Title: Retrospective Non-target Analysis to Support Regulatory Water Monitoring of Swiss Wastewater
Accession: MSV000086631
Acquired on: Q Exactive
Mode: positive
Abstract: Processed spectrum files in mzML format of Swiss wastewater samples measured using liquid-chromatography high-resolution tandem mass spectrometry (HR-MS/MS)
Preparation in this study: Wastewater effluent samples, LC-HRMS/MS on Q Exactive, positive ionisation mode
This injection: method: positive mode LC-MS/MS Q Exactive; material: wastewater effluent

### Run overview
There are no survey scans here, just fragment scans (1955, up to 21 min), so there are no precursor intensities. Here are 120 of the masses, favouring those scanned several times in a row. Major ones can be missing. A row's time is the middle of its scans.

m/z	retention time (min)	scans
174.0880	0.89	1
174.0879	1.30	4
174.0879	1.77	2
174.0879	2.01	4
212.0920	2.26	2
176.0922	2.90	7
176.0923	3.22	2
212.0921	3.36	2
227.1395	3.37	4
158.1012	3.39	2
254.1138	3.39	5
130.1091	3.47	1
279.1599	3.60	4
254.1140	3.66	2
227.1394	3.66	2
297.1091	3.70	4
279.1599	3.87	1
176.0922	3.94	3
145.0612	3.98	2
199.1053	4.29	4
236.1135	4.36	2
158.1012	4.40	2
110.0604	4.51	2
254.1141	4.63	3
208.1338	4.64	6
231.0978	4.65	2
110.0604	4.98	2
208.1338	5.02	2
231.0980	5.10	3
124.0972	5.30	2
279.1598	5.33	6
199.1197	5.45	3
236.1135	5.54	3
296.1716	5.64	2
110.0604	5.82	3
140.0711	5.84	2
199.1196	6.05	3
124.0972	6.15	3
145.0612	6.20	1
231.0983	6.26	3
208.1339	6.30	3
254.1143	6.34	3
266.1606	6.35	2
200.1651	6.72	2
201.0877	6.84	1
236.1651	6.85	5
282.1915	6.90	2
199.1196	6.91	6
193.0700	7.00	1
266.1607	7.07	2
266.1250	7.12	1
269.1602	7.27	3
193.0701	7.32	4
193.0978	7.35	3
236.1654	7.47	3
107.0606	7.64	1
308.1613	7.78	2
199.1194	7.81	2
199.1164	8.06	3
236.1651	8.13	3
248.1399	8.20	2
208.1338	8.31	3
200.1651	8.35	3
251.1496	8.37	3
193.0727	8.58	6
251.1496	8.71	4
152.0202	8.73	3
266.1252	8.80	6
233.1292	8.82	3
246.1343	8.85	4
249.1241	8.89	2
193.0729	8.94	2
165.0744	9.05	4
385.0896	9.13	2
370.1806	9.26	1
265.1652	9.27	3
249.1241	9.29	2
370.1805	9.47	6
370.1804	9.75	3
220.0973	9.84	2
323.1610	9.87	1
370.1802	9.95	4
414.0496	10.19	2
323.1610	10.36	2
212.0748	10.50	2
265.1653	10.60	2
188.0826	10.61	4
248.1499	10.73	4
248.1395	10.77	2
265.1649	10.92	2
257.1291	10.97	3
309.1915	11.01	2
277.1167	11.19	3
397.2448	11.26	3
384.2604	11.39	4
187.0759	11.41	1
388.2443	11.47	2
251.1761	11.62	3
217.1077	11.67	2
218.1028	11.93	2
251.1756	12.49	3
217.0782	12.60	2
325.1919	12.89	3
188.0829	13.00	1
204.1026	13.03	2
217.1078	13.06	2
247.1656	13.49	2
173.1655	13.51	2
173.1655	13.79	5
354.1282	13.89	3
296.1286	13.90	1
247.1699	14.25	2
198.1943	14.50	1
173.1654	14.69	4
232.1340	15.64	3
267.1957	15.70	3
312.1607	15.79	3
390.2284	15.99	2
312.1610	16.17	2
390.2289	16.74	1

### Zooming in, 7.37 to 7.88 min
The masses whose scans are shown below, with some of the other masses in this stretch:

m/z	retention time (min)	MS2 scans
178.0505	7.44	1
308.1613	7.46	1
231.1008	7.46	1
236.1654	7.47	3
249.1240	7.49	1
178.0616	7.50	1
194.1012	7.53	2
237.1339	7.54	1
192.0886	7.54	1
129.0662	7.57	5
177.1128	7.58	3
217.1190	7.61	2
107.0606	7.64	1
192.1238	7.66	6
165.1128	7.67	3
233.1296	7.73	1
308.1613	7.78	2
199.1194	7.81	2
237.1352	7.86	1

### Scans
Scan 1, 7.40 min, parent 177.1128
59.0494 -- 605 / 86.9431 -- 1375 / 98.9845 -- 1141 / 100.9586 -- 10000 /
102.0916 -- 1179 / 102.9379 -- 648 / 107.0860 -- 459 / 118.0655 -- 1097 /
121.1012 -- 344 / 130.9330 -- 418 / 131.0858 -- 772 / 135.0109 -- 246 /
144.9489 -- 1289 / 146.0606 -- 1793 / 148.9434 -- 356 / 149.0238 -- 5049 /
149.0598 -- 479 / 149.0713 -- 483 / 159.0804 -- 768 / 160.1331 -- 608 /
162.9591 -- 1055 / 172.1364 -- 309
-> Small ions: 118.0655 C8H8N+, 102.0916 C5H12NO+, 59.0494 C3H7O+.

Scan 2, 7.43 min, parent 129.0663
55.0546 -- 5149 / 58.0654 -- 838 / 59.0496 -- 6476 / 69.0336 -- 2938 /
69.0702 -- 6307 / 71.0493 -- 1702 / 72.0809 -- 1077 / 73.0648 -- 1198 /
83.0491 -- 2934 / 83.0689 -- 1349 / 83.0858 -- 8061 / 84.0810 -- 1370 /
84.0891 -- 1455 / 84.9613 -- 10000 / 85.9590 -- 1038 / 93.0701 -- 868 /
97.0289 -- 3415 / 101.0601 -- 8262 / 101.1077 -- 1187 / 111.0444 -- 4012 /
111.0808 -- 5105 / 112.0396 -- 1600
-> The ion is C5H9N2O2+.

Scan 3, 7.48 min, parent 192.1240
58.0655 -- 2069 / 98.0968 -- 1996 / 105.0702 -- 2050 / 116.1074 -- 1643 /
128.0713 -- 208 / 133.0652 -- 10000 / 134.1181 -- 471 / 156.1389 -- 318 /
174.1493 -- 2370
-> Ion formula probably C8H18NO4+. The call may need more than this one scan.

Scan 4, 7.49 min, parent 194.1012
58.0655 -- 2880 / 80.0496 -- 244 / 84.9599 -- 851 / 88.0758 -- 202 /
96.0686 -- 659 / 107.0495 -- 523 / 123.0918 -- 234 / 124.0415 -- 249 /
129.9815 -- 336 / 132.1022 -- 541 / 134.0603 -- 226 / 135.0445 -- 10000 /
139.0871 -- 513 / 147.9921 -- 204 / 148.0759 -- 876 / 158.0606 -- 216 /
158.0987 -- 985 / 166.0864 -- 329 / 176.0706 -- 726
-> Ion formula probably C10H13N2O2+. The selected precursor is its M+1 isotope peak.

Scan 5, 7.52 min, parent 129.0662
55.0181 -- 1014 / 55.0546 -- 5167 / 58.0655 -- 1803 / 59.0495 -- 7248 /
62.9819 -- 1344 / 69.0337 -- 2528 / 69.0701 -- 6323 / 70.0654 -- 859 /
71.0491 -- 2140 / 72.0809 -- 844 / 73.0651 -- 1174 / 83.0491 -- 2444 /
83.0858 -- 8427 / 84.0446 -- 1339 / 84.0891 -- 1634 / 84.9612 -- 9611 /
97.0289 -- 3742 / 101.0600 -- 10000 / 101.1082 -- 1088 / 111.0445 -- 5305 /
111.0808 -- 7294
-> The ion is C5H9N2O2+.

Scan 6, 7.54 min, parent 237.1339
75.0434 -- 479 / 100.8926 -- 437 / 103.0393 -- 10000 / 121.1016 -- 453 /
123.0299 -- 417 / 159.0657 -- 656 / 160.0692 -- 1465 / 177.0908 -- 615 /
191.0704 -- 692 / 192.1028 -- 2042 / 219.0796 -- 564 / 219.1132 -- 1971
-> Formula candidates: C10H21O6+, score 0.21. Small ions: 103.0393 C4H7O3+.

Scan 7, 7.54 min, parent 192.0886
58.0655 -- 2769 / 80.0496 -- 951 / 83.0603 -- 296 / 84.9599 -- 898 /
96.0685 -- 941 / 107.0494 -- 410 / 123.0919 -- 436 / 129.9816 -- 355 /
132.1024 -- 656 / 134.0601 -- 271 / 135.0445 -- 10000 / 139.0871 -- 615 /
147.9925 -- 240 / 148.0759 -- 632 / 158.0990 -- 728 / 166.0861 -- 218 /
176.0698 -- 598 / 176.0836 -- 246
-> Small ions: 148.0759 C9H10NO+, 139.0871 C7H11N2O+, 132.1024 C6H14NO2+, 58.0655 C3H8N+.

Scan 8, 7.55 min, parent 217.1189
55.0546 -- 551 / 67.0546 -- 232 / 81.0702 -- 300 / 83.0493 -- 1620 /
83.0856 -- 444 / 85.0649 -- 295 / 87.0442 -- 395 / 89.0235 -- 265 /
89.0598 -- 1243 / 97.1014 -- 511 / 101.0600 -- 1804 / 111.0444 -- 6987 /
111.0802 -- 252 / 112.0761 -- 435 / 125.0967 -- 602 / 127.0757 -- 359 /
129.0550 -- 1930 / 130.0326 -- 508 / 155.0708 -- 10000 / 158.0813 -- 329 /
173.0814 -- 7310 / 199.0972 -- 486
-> Small ions: 173.0814 C8H13O4+, 155.0708 C8H11O3+, 129.0550 C6H9O3+, 111.0444 C6H7O2+, 101.0600 C5H9O2+.

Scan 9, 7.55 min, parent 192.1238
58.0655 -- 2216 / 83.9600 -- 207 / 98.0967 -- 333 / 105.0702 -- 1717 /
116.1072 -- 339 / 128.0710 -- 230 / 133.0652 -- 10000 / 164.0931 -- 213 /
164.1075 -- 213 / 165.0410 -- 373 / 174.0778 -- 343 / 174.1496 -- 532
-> Ion formula probably C8H18NO4+. The call may need more than this one scan.

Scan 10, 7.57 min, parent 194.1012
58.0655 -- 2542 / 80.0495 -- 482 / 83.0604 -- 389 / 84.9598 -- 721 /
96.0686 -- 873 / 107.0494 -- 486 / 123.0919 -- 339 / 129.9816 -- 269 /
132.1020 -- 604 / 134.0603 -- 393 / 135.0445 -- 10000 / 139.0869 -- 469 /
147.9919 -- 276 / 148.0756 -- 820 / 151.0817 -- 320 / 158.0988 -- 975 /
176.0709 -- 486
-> Ion formula probably C10H13N2O2+. The selected precursor is its M+1 isotope peak.

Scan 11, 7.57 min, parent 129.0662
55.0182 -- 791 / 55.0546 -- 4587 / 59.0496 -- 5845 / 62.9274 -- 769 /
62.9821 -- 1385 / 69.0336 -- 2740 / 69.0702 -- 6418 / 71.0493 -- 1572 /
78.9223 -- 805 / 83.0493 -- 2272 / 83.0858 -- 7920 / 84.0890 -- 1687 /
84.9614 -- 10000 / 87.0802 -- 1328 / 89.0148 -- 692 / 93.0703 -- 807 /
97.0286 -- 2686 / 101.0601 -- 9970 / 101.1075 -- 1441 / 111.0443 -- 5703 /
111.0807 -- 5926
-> The ion is C5H9N2O2+.

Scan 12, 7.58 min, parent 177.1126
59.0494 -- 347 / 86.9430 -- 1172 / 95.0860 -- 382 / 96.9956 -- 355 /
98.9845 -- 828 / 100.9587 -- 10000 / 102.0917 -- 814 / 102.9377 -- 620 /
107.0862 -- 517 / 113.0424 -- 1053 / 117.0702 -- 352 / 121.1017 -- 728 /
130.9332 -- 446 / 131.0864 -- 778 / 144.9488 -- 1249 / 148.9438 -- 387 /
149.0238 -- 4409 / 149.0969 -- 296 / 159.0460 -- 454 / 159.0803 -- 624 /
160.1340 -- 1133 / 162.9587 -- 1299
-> The ion is C8H17O4+. This scan alone may not settle the call. Some main peaks are unassigned, so the spectrum may be mixed.

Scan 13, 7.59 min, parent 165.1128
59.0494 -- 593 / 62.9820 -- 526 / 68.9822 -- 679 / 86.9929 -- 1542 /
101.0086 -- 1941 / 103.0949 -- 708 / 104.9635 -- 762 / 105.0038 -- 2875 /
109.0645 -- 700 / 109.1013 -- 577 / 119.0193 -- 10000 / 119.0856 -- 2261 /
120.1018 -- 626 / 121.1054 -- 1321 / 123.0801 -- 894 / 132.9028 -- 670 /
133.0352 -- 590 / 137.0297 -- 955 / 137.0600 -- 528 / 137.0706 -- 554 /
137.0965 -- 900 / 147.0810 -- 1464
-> Ion formula probably C7H17O4+. The call may need more than this one scan. Some main peaks are unassigned, so the spectrum may be mixed.

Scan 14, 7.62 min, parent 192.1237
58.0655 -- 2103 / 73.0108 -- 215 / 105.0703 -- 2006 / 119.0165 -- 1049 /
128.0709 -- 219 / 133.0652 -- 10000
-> Ion formula probably C8H18NO4+. The call may need more than this one scan.

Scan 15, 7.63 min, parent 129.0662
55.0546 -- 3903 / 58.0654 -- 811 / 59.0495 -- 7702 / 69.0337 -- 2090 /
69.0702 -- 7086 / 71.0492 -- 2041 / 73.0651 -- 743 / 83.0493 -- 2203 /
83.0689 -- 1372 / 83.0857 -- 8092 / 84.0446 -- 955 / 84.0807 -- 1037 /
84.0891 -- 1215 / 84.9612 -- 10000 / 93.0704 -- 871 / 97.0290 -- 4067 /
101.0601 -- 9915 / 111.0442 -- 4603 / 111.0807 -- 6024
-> Assigned ions: 71.0492 C4H7O+, 69.0337 C4H5O+, 59.0495 C3H7O+, 55.0546 C4H7+. The ion is C5H9N2O2+.

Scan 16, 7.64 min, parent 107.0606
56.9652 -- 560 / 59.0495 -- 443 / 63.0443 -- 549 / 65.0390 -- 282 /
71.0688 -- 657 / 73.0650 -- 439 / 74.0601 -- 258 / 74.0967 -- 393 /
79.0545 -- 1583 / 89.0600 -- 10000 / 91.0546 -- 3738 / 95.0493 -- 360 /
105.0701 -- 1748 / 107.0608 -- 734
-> Ion formula probably C6H7N2+. The call may need more than this one scan. Some main peaks are unassigned, so the spectrum may be mixed.

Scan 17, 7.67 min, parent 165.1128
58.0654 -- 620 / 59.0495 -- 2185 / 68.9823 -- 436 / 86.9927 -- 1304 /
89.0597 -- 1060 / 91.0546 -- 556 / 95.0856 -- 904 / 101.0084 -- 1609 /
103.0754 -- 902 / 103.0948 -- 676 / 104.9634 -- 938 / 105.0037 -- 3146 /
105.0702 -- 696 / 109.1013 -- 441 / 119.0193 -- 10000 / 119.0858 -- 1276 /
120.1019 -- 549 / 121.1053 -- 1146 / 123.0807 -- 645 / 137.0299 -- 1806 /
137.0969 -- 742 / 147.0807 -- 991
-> Ion formula probably C7H17O4+. The call may need more than this one scan. Some main peaks are unassigned, so the spectrum may be mixed.

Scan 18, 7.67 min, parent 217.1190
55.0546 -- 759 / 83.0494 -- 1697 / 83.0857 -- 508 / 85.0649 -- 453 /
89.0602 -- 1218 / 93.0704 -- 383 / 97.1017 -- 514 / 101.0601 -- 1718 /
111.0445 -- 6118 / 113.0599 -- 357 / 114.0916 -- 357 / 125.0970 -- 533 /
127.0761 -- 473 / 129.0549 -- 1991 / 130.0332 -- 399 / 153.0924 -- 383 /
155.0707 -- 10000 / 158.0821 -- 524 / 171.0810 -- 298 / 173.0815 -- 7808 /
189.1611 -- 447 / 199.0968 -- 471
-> Ion formula probably C9H17N2O4+. The call may need more than this one scan.
Ranked candidates for C9H16N2O4 [M+H]+:
  prolylthreonine, CC(O)C(NC(=O)C1CCCN1)C(=O)O, p=0.45
  other, p=0.55

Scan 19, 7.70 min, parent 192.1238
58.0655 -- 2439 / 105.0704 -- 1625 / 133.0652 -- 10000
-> Ion formula probably C8H18NO4+. The call may need more than this one scan.

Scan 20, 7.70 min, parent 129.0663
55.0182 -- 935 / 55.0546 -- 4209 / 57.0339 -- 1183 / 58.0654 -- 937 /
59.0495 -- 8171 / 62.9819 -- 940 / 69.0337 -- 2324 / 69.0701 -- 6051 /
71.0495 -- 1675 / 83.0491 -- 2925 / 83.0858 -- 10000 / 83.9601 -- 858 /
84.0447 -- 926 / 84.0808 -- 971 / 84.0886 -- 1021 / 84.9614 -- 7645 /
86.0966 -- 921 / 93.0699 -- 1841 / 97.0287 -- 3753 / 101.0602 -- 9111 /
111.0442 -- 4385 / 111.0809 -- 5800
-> Assigned ions: 71.0495 C4H7O+, 69.0337 C4H5O+, 59.0495 C3H7O+, 58.0654 C3H8N+, 57.0339 C3H5O+, 55.0546 C4H7+. The ion is C5H9N2O2+.

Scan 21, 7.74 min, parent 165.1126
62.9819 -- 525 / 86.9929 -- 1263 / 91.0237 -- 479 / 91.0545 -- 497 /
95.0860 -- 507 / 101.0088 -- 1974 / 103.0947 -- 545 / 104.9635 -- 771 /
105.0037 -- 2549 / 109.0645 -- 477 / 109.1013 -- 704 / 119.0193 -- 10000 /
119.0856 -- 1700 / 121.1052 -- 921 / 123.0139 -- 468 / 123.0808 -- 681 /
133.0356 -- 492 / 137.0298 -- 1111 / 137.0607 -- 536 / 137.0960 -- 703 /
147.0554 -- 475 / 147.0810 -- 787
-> Ion formula probably C7H17O4+. The call may need more than this one scan. Some main peaks are unassigned, so the spectrum may be mixed.

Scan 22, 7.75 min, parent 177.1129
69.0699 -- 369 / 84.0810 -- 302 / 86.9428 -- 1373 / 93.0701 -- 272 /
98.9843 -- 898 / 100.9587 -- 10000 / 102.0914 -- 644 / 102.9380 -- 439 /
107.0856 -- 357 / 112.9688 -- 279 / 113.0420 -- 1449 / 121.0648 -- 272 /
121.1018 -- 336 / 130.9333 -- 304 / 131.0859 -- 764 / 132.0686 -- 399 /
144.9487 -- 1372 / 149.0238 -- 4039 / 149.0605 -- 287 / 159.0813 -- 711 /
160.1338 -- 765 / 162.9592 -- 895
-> The ion is C8H17O4+. This scan alone may not settle the call. Some main peaks are unassigned, so the spectrum may be mixed.

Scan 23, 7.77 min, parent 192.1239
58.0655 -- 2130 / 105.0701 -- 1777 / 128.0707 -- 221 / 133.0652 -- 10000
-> Ion formula probably C8H18NO4+. The call may need more than this one scan.

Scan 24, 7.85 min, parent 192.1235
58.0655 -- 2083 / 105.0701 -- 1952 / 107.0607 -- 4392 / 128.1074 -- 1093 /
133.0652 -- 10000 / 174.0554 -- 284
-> Ion formula probably C8H18NO4+. The call may need more than this one scan.

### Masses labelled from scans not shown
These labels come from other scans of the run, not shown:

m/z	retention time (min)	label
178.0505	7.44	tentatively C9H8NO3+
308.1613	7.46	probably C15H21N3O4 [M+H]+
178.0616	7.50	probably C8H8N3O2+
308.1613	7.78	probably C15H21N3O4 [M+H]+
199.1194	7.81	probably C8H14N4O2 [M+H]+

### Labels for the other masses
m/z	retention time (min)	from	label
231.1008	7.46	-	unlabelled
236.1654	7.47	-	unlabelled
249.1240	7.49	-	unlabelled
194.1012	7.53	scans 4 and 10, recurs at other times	perhaps an isotope peak of C10H13N2O2+ (perhaps background, or a peak's tail)
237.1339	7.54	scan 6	unlabelled
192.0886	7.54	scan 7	unlabelled
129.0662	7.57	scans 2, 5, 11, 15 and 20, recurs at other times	probably C5H9N2O2+ (perhaps background, or a peak's tail)
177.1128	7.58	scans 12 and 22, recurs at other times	probably C8H17O4+ (the spectrum may be mixed) (perhaps background, or a peak's tail)
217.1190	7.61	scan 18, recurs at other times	tentatively C9H17N2O4+ (perhaps background, or a peak's tail)
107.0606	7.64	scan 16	tentatively C6H7N2+ (the spectrum may be mixed)
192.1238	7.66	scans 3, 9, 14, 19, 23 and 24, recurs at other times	tentatively C8H18NO4+ (perhaps background, or a peak's tail)
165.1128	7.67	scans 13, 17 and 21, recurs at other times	tentatively C7H17O4+ (the spectrum may be mixed) (perhaps background, or a peak's tail)
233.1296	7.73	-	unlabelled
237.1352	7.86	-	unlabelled